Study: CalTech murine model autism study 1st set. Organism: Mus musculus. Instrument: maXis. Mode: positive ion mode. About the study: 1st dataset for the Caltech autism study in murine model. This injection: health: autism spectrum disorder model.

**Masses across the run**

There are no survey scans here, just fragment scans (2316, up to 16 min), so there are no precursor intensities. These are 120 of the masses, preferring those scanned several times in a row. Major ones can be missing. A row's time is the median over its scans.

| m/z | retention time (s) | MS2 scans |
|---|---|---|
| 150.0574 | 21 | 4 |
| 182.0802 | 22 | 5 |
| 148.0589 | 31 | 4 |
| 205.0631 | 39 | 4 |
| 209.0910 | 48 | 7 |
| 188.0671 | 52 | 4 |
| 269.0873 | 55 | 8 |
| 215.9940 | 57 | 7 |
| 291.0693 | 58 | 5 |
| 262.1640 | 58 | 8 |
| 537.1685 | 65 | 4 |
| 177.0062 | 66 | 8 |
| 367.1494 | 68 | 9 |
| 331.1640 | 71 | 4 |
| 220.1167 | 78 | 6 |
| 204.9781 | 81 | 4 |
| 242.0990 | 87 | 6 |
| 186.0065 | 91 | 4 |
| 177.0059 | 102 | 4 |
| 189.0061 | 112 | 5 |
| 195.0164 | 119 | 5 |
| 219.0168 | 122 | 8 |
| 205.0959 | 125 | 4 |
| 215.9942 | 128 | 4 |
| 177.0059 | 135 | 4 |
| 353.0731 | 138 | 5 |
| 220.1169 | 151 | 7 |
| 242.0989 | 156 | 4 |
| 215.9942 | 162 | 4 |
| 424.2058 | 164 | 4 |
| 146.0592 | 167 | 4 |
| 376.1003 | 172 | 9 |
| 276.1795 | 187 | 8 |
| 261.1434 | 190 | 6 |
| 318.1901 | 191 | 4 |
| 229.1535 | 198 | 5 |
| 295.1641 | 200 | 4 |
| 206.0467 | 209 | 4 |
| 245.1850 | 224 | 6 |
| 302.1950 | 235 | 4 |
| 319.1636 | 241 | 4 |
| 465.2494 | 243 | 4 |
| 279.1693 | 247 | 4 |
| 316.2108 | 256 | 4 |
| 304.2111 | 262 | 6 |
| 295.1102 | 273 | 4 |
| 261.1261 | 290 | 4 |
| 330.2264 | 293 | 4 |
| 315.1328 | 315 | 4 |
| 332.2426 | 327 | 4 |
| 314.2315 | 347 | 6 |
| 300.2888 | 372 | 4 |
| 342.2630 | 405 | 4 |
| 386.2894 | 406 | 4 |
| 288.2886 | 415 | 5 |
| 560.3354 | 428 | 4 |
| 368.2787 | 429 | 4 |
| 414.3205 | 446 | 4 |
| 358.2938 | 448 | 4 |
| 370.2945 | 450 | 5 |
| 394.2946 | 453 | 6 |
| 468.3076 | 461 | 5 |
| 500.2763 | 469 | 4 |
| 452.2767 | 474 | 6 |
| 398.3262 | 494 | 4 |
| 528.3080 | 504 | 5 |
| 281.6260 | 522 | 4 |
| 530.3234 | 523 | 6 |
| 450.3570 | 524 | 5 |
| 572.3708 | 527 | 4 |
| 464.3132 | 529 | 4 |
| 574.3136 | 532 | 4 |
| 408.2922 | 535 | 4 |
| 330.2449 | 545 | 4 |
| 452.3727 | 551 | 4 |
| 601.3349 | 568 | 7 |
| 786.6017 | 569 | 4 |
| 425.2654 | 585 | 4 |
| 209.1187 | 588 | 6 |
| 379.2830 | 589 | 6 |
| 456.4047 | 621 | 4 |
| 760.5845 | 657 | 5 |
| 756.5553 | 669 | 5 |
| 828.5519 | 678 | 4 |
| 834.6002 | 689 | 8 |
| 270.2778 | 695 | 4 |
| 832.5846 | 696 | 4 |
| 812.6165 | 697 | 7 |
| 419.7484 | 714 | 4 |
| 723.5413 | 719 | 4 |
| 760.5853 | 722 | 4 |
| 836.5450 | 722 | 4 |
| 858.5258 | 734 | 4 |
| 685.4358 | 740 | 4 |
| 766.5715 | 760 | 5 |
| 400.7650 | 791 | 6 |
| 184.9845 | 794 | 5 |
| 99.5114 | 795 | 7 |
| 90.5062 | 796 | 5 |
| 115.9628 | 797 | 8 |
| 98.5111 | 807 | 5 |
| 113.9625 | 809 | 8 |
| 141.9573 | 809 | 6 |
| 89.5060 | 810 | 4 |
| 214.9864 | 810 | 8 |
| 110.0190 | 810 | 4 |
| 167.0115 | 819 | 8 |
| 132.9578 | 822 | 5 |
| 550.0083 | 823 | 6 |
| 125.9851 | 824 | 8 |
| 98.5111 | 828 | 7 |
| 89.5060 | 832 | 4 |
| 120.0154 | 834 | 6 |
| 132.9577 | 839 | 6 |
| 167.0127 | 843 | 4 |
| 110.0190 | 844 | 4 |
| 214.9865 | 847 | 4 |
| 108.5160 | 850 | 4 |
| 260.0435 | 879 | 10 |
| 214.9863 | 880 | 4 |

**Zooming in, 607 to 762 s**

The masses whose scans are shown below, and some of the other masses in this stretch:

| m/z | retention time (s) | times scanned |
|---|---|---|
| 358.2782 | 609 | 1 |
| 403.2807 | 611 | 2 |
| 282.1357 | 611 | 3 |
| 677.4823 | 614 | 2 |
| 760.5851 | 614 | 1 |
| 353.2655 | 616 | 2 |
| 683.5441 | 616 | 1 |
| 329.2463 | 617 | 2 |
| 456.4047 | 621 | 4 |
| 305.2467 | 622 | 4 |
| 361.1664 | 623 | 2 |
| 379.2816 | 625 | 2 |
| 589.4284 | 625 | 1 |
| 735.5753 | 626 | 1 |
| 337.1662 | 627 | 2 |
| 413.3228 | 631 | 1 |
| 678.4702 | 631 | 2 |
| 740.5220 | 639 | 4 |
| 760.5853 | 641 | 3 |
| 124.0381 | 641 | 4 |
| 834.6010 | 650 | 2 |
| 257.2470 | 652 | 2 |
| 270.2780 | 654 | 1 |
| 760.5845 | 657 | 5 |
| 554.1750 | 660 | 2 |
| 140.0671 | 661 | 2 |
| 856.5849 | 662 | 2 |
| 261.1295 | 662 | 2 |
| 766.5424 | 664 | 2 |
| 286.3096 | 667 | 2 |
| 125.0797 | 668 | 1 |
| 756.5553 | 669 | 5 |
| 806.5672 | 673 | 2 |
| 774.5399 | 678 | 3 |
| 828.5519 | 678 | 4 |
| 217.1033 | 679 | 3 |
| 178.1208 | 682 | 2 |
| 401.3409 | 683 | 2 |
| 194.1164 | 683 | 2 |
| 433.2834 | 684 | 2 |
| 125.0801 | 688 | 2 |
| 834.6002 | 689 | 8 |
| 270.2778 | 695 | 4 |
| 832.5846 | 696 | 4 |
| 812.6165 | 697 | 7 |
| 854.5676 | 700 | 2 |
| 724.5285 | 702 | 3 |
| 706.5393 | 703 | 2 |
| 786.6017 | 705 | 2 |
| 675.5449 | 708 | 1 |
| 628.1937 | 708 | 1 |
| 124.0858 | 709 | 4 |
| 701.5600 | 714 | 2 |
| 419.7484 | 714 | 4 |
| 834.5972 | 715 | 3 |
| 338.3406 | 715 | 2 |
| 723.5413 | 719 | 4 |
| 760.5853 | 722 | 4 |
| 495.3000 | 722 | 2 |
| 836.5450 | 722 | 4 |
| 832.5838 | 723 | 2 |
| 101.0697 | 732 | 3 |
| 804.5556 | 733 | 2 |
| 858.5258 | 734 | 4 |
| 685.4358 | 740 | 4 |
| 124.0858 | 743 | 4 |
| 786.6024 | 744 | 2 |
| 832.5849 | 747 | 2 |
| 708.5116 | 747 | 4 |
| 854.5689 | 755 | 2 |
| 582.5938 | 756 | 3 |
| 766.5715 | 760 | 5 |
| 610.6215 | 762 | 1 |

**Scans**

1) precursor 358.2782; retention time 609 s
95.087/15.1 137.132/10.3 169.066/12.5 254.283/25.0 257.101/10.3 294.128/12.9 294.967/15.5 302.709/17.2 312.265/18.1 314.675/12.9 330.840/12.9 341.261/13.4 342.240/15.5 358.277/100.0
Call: Small ions: 137.132 C10H17+. No confident formula. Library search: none.

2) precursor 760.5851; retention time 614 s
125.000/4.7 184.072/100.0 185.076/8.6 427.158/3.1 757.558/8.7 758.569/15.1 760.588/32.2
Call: C42H83NO8P+; most likely C42H82NO8P as [M+H]+. No structure assigned. Class: Glycerophospholipids.

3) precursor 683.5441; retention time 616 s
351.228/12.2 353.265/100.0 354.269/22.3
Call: Ion formula C38H76NaO8+; adduct and structure open.

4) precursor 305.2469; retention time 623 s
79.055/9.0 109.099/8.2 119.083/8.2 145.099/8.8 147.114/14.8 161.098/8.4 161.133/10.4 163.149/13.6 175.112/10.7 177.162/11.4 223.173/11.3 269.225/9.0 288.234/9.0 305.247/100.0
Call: Precursor loses 2 H2O to 269.225. Ion formula C20H33O2+; adduct and structure open.

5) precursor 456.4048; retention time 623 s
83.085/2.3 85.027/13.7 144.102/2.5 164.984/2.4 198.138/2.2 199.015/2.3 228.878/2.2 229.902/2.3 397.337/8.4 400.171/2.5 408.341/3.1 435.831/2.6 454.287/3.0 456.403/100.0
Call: Fragment formulas: 144.102 C7H14NO2+, 85.027 C4H5O2+. Tentative composition C27H54NO4+.

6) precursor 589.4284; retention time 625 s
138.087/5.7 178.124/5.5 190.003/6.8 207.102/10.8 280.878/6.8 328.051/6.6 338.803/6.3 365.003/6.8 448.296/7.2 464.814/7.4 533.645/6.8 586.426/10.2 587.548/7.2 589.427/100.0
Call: Tentative composition C30H62NaO9+. Another ion of the same compound would help confirm this.

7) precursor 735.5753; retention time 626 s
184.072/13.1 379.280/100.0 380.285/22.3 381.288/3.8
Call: Ion formula C42H80NaO8+; adduct and structure open. Class: Glycerolipids.

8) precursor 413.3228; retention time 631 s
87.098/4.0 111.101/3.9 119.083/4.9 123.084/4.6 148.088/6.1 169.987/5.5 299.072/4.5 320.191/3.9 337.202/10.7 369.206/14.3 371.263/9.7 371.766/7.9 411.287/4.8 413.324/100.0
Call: Tentative composition C22H46NaO5+. Another ion of the same compound would help confirm this.

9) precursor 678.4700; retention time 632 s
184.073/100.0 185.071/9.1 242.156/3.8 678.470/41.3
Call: Ion formula C35H69NO9P+; adduct and structure open. A better scan would help confirm this.

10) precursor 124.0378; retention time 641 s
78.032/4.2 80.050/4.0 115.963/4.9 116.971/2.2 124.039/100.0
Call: Precursor loses CH2O2 to 78.032. Tentative composition C6H6NO2+.

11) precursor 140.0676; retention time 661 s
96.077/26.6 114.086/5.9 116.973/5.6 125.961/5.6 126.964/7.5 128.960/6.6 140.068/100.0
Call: Precursor loses CO2 to 96.077. Tentative composition C5H11NNaO2+. Another ion of the same compound would help confirm this.

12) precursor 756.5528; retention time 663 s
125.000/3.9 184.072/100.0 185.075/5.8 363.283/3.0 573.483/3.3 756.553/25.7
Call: Fragments are those of a phosphatidylcholine. Mass fits PC 34:3, C42H78NO8P, as [M+H]+.

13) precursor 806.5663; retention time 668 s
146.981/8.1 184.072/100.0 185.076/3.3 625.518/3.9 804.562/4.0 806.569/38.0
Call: C46H81NO8P+; most likely C46H80NO8P as [M+H]+. No structure assigned. Class: Glycerophospholipids.

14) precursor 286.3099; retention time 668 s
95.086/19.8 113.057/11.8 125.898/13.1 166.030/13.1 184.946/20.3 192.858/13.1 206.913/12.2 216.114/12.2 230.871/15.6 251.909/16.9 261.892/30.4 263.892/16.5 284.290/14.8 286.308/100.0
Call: Tentative composition C18H40NO+. Much of the strong signal is not assigned to this ion.

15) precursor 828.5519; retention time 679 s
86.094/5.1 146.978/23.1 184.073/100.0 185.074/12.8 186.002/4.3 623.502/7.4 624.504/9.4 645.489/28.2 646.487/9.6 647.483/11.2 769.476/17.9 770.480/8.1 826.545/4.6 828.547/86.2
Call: Precursor loses C3H9N to 769.476. Fragment formulas: 769.476 C43H71NaO8P+, 646.487 C37H70NNaO4P+. Tentative composition C46H80NNaO8P+. Class: Glycerophospholipids.

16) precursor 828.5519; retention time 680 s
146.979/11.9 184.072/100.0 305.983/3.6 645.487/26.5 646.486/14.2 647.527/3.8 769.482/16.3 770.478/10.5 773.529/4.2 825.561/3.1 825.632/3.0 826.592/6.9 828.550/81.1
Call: Tentative composition C46H80NNaO8P+. Class: Glycerophospholipids.

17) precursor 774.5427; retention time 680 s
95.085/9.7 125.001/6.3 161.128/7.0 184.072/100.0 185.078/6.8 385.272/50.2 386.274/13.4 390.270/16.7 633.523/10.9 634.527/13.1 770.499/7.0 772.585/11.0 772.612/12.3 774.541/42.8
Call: Precursor loses C2H8NO4P to 633.523. Tentative composition C45H77NO7P+. Class: Glycerophospholipids.

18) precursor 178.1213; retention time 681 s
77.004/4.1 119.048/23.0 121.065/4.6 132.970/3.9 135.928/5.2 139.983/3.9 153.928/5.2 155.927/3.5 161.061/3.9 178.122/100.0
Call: Precursor loses C3H9N to 119.048. Ion formula C11H16NO+; adduct and structure open. A better scan would help confirm this.

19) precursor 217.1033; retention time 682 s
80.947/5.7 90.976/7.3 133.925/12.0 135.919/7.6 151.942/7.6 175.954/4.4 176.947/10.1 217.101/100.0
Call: Likely inorganic or metal-containing ion. A better scan would help confirm this.

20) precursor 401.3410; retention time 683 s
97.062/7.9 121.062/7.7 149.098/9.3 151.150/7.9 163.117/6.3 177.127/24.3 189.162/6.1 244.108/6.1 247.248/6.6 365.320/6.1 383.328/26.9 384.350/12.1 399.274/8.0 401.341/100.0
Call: Precursor loses H2O to 383.328, 2 H2O to 365.320. Assigned ions: 383.328 C27H43O+, 189.162 C14H21+, 177.127 C12H17O+. Ion formula C27H45O2+; adduct and structure open.

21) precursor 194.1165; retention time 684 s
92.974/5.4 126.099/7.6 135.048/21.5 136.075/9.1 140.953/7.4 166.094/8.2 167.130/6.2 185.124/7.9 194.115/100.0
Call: Ion formula C11H16NO2+; adduct and structure open. A better scan would help confirm this.

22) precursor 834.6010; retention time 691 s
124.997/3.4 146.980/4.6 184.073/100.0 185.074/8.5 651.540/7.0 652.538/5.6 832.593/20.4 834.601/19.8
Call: Tentative composition C46H86NNaO8P+. Class: Glycerophospholipids. Another ion of the same compound would help confirm this.

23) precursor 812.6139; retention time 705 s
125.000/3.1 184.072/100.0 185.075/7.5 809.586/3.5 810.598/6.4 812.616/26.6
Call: [M+H]+ of PC 38:3, C46H86NO8P (rule-based lipid annotation). Only the total of carbons and double bonds is known.

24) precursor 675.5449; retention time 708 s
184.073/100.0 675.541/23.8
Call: Lipid: SM 32:1;O2 (C37H75N2O6P, [M+H]+).

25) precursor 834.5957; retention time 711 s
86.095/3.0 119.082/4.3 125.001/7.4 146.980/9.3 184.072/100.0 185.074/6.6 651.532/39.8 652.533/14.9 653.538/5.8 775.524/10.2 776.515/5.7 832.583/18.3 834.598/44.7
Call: [M+H]+ of PC 40:6, C48H84NO8P.

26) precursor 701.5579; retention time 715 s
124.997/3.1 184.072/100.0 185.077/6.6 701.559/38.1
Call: [M+H]+ of SM 34:2;O2, C39H77N2O6P.

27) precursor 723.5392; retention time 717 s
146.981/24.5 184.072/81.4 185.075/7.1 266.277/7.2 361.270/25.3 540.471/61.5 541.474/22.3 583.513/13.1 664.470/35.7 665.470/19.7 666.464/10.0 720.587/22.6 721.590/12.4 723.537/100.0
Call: Comes out with scan 26, and the two masses fit one molecule, C39H77N2O6P, as [M+H]+ there and [M+Na]+ here. That would make the ion C39H77N2NaO6P+.

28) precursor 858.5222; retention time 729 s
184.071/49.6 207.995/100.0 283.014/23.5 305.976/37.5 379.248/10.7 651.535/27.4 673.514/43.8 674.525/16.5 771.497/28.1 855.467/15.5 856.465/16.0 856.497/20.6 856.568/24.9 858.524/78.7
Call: Tentative composition C46H78NNaO10P+.

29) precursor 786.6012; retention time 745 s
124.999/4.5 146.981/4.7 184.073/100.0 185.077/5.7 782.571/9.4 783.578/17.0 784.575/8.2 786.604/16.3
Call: Fragment formulas: 184.073 C5H15NO4P+, 124.999 C2H6O4P+. Ion formula C44H85NO8P+; adduct and structure open. Class: Glycerophospholipids.

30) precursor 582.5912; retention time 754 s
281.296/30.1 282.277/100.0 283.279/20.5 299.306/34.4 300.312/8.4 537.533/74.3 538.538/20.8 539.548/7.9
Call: Precursor loses C2H7N to 537.533. Fragments: 537.533 C34H69N2O2+, 299.306 C18H39N2O+, 282.277 C18H36NO+. Tentatively N-[2-(hexadecanoylamino)ethyl]octadecanamide, CCCCCCCCCCCCCCCCCC(=O)NCCNC(=O)CCCCCCCCCCCCCCC or a related isomer (C36H72N2O2, [M+NH4]+).

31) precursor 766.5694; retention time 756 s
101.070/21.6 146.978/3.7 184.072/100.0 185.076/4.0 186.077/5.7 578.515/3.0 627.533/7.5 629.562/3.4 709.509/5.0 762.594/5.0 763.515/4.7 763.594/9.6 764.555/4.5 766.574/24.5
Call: Tentative composition C44H81NO7P+. Class: Glycerophospholipids. A better scan would help confirm this.

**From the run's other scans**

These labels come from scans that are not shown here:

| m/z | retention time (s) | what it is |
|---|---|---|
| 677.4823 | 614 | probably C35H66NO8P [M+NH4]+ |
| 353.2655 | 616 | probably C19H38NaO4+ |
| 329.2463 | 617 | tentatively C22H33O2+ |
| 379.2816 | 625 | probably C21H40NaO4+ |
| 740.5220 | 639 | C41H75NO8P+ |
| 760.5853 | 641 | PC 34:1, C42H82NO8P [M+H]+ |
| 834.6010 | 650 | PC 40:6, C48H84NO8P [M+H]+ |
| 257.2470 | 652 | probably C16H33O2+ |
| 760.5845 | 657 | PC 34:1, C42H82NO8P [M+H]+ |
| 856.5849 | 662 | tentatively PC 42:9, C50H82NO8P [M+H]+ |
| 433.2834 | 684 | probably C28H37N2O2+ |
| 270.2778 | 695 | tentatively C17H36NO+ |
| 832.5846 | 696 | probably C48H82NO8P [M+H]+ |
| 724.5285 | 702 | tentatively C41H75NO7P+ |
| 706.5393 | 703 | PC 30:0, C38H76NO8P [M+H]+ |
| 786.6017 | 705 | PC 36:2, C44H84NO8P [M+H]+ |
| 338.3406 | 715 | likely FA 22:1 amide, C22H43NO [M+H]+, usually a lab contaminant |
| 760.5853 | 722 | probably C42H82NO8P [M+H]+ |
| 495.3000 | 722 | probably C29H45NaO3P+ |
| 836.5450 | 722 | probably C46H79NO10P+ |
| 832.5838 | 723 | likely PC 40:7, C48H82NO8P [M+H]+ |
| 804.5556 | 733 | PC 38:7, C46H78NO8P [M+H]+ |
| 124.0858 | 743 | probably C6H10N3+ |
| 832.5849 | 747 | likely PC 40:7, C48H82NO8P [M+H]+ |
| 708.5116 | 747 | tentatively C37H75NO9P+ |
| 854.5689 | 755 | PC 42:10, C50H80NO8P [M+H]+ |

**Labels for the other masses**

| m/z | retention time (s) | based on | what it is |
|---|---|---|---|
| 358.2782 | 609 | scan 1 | not assigned |
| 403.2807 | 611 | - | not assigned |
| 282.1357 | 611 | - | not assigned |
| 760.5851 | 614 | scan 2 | probably C42H82NO8P [M+H]+ |
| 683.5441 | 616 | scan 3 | C38H76NaO8+ |
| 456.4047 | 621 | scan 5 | tentatively C27H54NO4+ |
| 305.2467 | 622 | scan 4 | probably C20H33O2+ |
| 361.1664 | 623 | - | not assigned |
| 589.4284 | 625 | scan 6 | tentatively C30H62NaO9+ |
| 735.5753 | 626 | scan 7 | C42H80NaO8+ |
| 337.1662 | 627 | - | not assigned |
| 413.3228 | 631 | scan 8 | tentatively C22H46NaO5+ |
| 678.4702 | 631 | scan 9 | probably C35H69NO9P+ |
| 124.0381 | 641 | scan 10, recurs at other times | tentatively C6H6NO2+ (perhaps background, or a peak's tail) |
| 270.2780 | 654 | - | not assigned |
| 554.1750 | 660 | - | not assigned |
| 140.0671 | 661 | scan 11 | tentatively C5H11NNaO2+ |
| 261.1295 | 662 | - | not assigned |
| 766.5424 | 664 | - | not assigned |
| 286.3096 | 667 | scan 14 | tentatively C18H40NO+ (the spectrum may be mixed) |
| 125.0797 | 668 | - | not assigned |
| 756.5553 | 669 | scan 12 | PC 34:3, C42H78NO8P [M+H]+ |
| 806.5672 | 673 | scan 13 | probably C46H80NO8P [M+H]+ |
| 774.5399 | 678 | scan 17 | tentatively C45H77NO7P+ |
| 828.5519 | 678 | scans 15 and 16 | tentatively C46H80NNaO8P+ |
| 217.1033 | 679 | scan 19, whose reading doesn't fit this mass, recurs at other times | not assigned (perhaps background, or a peak's tail) |
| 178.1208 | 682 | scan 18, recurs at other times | probably C11H16NO+ (perhaps background, or a peak's tail) |
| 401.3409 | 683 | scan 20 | probably C27H45O2+ |
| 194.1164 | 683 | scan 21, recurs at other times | probably C11H16NO2+ (perhaps background, or a peak's tail) |
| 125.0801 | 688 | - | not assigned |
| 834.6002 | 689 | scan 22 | tentatively C46H86NNaO8P+ |
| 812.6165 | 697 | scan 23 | PC 38:3, C46H86NO8P [M+H]+ |
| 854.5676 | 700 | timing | probably [M+Na]+ of the molecule that gives 832.5846 (C48H82NO8P) |
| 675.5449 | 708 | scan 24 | SM 32:1;O2, C37H75N2O6P [M+H]+ |
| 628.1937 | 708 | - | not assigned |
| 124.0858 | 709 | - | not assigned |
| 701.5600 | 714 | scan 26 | SM 34:2;O2, C39H77N2O6P [M+H]+ |
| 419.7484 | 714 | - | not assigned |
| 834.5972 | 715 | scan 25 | PC 40:6, C48H84NO8P [M+H]+ |
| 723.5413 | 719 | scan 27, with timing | probably [M+Na]+ of the molecule that gives 701.5600 (SM 34:2;O2) |
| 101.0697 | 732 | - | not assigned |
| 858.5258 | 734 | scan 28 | tentatively C46H78NNaO10P+ |
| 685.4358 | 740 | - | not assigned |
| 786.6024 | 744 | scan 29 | C44H85NO8P+ |
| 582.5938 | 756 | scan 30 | tentatively N-[2-(hexadecanoylamino)ethyl]octadecanamide or an isomer, C36H72N2O2 [M+NH4]+, usually a lab contaminant |
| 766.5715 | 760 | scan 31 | tentatively C44H81NO7P+ |
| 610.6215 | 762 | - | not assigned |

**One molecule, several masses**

- At 696 s, 2 masses probably come from one molecule, C48H82NO8P: 832.5846 [M+H]+ and 854.5676 [M+Na]+.
- At 714 s, 2 masses probably come from one molecule, SM 34:2;O2 (C39H77N2O6P): 701.5600 [M+H]+ and 723.5413 [M+Na]+.